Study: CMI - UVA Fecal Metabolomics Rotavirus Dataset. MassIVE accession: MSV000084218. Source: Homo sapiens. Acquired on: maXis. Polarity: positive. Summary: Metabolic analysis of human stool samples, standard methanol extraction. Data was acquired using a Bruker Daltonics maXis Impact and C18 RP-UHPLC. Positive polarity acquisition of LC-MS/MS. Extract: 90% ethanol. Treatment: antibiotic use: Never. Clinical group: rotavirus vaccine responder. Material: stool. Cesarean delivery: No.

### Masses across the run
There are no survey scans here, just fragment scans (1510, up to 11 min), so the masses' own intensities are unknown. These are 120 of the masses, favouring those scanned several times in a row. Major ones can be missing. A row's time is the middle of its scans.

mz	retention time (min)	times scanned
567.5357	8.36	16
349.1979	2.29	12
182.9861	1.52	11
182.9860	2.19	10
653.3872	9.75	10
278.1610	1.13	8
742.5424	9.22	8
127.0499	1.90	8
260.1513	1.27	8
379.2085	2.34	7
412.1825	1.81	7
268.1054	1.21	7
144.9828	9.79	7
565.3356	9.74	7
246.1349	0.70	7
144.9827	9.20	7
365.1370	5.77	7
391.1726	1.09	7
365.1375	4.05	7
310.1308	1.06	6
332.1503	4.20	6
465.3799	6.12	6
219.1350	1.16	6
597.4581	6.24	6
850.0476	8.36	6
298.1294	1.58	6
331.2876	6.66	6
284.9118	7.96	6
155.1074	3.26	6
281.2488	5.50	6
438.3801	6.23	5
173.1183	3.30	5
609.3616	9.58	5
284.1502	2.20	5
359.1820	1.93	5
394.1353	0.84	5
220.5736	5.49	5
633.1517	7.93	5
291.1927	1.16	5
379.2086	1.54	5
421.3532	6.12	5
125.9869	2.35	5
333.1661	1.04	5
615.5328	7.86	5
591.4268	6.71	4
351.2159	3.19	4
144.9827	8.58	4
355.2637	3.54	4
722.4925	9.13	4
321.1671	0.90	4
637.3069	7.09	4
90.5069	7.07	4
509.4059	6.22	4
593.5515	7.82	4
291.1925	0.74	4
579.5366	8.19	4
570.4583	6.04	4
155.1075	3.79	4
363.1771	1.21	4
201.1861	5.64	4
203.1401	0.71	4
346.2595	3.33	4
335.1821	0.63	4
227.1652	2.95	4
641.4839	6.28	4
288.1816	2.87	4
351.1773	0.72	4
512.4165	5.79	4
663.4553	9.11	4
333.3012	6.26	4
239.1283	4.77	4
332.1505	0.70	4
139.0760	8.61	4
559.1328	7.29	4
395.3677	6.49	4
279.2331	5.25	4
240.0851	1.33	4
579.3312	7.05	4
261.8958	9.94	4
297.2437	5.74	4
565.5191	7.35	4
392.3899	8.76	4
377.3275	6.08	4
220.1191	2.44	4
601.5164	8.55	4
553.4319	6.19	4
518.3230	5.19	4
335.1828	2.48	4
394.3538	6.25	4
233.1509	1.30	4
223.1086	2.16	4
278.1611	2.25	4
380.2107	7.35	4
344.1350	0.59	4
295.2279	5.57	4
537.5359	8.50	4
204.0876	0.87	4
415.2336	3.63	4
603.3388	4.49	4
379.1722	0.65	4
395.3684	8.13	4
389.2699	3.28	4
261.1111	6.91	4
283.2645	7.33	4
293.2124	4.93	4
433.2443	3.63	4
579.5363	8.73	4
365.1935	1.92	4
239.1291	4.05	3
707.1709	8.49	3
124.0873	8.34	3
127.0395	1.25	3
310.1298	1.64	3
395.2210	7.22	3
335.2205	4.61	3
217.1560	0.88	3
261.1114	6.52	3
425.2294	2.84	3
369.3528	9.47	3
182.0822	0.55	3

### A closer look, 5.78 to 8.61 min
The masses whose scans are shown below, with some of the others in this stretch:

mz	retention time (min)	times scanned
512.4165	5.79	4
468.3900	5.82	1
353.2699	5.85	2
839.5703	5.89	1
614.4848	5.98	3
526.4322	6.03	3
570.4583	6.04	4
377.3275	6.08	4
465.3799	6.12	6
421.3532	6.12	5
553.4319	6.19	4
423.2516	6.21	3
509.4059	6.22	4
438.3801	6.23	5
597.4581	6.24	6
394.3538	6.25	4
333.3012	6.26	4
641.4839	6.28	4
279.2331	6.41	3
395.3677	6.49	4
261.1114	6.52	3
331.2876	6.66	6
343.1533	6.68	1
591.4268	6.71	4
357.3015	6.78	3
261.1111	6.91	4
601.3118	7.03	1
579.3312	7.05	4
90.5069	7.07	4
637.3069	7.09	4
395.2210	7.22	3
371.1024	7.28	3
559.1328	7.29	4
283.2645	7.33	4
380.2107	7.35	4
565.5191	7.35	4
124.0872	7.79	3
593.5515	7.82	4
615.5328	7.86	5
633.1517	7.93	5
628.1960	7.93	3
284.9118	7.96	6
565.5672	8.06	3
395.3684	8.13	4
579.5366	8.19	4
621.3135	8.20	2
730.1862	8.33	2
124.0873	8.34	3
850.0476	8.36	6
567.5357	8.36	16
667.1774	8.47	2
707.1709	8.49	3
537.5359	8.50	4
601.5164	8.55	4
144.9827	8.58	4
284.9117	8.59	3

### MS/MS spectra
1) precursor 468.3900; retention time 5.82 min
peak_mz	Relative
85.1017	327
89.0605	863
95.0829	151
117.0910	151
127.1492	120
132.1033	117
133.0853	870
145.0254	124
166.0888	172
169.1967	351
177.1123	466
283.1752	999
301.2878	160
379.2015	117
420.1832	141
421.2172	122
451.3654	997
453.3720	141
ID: Ion formula probably C24H54NO7+. Estimated probability 0.59.
Chance of each structure for C24H50O7 [M+NH4]+: Hexaethylene glycol monododecyl ether, CCCCCCCCCCCCOCCOCCOCCOCCOCCOCCO 0.38 | none of these 0.62
Fragment ions: 451.3654 = C24H51O7+ | 283.1752 = C12H27O7+ | 169.1967 = C12H25+ | 127.1492 = C9H19+ | 117.0910 = C6H13O2+ | 85.1017 = C6H13+

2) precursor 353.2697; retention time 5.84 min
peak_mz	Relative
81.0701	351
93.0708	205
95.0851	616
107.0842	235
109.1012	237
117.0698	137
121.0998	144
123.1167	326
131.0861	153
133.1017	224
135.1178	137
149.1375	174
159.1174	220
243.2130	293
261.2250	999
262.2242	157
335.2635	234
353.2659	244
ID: Ion formula C21H37O4+; adduct and structure open. Estimated probability 1.00.
Fragment ions: 353.2659 = C21H37O4+ precursor | 243.2130 = C18H27+ | 159.1174 = C12H15+ | 135.1178 = C10H15+ | 133.1017 = C10H13+ | 131.0861 = C10H11+ | 123.1167 = C9H15+ | 117.0698 = C9H9+ | 109.1012 = C8H13+ | 95.0851 = C7H11+ | 93.0708 = C7H9+ | 81.0701 = C6H9+

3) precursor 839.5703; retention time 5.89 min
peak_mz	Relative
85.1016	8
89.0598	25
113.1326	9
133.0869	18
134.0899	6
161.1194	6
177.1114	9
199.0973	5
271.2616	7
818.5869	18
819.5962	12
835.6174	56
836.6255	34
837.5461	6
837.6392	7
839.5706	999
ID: Ion formula probably C41H84NaO15+. Another ion of the same compound would help confirm this.

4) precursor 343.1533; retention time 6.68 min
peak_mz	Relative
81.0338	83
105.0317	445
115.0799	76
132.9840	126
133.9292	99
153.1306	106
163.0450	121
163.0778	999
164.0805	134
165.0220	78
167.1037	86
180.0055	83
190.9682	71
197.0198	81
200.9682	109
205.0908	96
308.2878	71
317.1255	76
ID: Ion formula probably C20H23O5+. Some main peaks are unassigned, so the spectrum may be mixed.

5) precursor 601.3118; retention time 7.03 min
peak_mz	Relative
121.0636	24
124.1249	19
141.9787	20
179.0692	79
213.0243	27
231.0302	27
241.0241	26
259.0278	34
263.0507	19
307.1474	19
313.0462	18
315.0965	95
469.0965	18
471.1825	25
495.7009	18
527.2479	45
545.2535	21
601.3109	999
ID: C28H51NaO10P+; most likely C28H51O10P as [M+Na]+. No structure assigned. Another ion of the same compound would help confirm this. Estimated probability 0.80.
Fragment ions: 601.3109 = C28H51NaO10P+ precursor | 545.2535 = C24H43NaO10P+ | 315.0965 = C12H21NaO6P+ | 241.0241 = C8H11NaO5P+ | 231.0302 = C12H7O5+ | 121.0636 = C6H10NaO+

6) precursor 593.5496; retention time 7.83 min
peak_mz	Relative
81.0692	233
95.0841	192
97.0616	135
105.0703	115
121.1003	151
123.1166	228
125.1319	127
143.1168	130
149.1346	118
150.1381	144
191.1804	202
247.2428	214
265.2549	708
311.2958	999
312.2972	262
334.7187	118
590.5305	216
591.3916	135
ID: Ion formula probably C38H73O4+. Estimated probability 0.58.
Fragment ions: 311.2958 = C20H39O2+ | 265.2549 = C18H33O+ | 247.2428 = C18H31+ | 191.1804 = C14H23+ | 125.1319 = C9H17+ | 123.1166 = C9H15+ | 121.1003 = C9H13+ | 105.0703 = C8H9+ | 81.0692 = C6H9+

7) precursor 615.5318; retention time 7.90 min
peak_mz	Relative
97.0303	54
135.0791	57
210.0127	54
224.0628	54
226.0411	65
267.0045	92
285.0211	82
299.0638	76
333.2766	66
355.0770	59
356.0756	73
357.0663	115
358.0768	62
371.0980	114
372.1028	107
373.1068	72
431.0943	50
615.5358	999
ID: Ion formula probably C38H72NaO4+. Another ion of the same compound would help confirm this.

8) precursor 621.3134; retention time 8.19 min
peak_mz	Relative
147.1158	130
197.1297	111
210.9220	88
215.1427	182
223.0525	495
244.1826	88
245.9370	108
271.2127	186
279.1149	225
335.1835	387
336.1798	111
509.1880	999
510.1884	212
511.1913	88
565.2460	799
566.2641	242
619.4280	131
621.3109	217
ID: C33H51O7P2+; most likely C33H50O7P2 as [M+H]+. No structure assigned. A better scan would help confirm this. Estimated probability 0.90.
Fragment ions: 621.3109 = C33H51O7P2+ precursor | 565.2460 = C29H43O7P2+ | 509.1880 = C25H35O7P2+ | 223.0525 = C11H12O3P+ | 215.1427 = C15H19O+ | 197.1297 = C8H22O3P+

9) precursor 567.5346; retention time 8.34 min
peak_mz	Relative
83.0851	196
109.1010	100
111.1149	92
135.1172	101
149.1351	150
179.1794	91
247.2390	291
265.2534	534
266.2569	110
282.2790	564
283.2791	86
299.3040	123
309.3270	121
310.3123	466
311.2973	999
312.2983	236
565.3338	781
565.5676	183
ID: Ion formula probably C36H71O4+. Some main peaks are unassigned, so the spectrum may be mixed.

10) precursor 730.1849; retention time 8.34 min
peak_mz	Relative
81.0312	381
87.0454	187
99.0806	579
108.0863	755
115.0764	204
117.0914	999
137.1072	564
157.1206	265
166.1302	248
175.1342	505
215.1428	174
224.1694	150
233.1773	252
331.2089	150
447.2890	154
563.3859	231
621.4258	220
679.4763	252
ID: By mass alone: 137.1072 C8H13N2+, 115.0764 C6H11O2+, 87.0454 C4H7O2+.

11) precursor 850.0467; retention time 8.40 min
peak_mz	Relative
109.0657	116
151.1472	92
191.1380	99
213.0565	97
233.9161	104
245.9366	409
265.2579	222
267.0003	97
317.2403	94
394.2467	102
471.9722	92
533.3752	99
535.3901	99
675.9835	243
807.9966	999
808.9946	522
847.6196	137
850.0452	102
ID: Precursor loses C3H6 to 807.9966. By mass alone: 109.0657 C7H9O+.

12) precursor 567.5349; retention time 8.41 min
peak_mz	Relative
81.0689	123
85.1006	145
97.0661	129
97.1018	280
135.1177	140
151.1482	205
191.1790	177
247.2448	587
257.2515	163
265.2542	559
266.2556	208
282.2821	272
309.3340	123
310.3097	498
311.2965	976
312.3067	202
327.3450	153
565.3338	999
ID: Ion formula C36H71O4+; adduct and structure open. Some main peaks are unassigned, so the spectrum may be mixed.

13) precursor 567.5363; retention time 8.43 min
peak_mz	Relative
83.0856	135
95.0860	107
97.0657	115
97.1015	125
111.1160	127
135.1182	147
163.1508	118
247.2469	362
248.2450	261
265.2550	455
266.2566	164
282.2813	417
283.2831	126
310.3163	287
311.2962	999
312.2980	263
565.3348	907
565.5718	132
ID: Ion formula probably C36H71O4+. A better scan would help confirm this. Some main peaks are unassigned, so the spectrum may be mixed.

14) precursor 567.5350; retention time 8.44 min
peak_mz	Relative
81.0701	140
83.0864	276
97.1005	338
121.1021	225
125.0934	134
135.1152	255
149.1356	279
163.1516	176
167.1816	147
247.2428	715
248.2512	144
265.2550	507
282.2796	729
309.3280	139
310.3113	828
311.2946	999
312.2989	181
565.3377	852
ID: Ion formula probably C36H71O4+. Some main peaks are unassigned, so the spectrum may be mixed.

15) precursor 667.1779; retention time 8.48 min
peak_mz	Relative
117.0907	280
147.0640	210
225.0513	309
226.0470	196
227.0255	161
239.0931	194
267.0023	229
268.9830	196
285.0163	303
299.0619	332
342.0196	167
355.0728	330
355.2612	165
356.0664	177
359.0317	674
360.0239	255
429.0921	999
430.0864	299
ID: Reads as siloxane background ion. A better scan would help confirm this. Estimated probability 0.93.

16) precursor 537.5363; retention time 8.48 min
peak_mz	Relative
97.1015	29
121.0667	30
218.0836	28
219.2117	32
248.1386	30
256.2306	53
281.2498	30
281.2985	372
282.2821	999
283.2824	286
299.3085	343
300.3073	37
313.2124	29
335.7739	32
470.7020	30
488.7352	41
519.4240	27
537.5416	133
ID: Ion formula C34H69N2O2+; adduct and structure open. A better scan would help confirm this. Some main peaks are unassigned, so the spectrum may be mixed.

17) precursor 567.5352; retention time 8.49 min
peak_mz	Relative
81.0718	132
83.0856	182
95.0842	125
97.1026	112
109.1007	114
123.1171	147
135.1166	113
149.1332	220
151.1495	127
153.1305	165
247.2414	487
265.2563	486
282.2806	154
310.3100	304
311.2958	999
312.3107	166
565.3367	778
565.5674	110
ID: Ion formula C36H71O4+; adduct and structure open.

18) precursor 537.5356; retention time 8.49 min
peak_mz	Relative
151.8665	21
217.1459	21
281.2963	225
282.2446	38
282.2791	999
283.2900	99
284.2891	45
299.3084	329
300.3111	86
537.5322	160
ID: [M+H]+ of C34H68N2O2; a weak lead is N-[2-(hexadecanoylamino)ethyl]hexadecanamide, CCCCCCCCCCCCCCCC(=O)NCCNC(=O)CCCCCCCCCCCCCCC or something close to it. Estimated probability 0.64. Likely class: Fatty Acyls.
Fragment ions: 537.5322 = C34H69N2O2+ precursor | 299.3084 = C18H39N2O+ | 282.2791 = C18H36NO+ | 281.2963 = C18H37N2+

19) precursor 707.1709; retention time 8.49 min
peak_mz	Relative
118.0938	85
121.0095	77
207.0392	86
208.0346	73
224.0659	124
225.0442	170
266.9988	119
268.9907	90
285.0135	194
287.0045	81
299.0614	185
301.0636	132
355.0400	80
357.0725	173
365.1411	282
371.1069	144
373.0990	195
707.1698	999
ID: Unknown.

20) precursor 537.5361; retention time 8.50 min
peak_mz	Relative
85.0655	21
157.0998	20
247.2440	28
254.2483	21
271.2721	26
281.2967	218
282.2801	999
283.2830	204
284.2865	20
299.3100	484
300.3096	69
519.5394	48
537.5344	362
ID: [M+H]+ of C34H68N2O2; a weak lead is N-[2-(hexadecanoylamino)ethyl]hexadecanamide, CCCCCCCCCCCCCCCC(=O)NCCNC(=O)CCCCCCCCCCCCCCC or something close to it. Estimated probability 0.63. Likely class: Fatty Acyls. A better scan would help confirm this.
Fragment ions: 537.5344 = C34H69N2O2+ precursor | 282.2801 = C18H36NO+ | 281.2967 = C18H37N2+

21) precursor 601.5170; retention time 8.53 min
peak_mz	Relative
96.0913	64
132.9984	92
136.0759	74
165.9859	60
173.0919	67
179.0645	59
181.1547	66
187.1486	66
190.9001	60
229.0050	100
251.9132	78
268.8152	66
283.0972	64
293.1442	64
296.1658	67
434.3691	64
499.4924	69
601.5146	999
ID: Ion formula probably C37H70NaO4+. Another ion of the same compound would help confirm this.

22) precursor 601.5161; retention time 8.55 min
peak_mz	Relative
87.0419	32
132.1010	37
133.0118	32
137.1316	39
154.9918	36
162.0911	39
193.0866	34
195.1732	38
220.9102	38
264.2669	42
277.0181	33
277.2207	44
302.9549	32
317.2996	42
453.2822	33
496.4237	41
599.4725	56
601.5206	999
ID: Ion formula probably C37H70NaO4+. Another ion of the same compound would help confirm this.

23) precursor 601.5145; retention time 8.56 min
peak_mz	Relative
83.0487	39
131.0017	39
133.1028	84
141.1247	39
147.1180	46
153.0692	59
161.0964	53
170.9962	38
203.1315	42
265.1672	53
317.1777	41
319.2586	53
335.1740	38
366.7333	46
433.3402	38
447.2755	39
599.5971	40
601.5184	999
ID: Ion formula probably C37H70NaO4+. Another ion of the same compound would help confirm this.

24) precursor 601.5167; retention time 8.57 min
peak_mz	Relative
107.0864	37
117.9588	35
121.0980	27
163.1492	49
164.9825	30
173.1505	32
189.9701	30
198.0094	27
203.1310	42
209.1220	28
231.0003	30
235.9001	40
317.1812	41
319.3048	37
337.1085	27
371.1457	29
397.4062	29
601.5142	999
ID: Ion formula probably C37H70NaO4+. Another ion of the same compound would help confirm this.

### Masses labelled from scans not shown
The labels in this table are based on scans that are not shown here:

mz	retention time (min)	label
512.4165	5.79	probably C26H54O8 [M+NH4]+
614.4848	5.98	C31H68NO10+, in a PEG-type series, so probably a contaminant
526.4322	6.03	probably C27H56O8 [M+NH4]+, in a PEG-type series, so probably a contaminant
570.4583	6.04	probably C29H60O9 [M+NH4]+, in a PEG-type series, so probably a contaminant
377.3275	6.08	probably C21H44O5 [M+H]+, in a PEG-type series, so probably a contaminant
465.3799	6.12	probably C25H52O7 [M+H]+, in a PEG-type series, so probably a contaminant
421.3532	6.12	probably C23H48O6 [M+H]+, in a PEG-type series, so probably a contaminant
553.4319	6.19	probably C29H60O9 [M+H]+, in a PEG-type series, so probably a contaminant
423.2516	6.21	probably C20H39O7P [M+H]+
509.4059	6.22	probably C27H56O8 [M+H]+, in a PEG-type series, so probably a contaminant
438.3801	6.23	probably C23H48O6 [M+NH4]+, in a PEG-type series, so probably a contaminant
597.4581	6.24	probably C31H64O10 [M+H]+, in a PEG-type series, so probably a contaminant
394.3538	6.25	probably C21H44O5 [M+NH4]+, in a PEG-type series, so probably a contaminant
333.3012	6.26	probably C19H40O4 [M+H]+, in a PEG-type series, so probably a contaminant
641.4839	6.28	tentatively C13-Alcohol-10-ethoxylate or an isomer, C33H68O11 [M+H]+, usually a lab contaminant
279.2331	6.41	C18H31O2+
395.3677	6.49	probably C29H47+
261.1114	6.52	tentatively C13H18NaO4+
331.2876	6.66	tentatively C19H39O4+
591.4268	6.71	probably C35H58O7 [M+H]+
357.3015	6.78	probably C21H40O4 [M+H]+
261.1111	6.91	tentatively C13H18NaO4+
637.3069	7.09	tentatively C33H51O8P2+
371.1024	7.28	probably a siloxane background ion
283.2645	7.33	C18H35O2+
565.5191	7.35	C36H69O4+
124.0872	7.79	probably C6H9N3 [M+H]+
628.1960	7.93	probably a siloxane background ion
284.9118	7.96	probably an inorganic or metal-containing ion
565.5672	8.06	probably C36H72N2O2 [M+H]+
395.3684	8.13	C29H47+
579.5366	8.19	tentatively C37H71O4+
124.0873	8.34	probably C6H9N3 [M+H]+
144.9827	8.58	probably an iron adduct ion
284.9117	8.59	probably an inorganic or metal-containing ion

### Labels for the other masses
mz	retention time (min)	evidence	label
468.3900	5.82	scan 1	tentatively C24H54NO7+
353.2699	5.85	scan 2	C21H37O4+
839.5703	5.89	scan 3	tentatively C41H84NaO15+
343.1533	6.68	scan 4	tentatively C20H23O5+ (the spectrum may be mixed)
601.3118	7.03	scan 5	probably C28H51O10P [M+Na]+
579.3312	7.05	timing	probably [M+H]+ of the molecule that gives 601.3118 (C28H51O10P)
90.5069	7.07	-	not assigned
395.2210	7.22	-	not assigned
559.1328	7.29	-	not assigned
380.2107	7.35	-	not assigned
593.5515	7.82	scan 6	tentatively C38H73O4+
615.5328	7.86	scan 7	tentatively C38H72NaO4+
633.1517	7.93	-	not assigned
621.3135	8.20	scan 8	probably C33H50O7P2 [M+H]+
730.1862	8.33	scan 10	not assigned
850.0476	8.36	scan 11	not assigned
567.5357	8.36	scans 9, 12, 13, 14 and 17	tentatively C36H71O4+ (the spectrum may be mixed)
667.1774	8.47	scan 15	probably a siloxane background ion
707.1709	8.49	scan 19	not assigned
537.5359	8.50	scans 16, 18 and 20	tentatively N-[2-(hexadecanoylamino)ethyl]hexadecanamide or an isomer, C34H68N2O2 [M+H]+, usually a lab contaminant
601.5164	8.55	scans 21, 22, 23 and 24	tentatively C37H70NaO4+

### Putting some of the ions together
- At 7.03 min, 2 masses probably come from one molecule, C28H51O10P: 601.3118 [M+Na]+ and 579.3312 [M+H]+.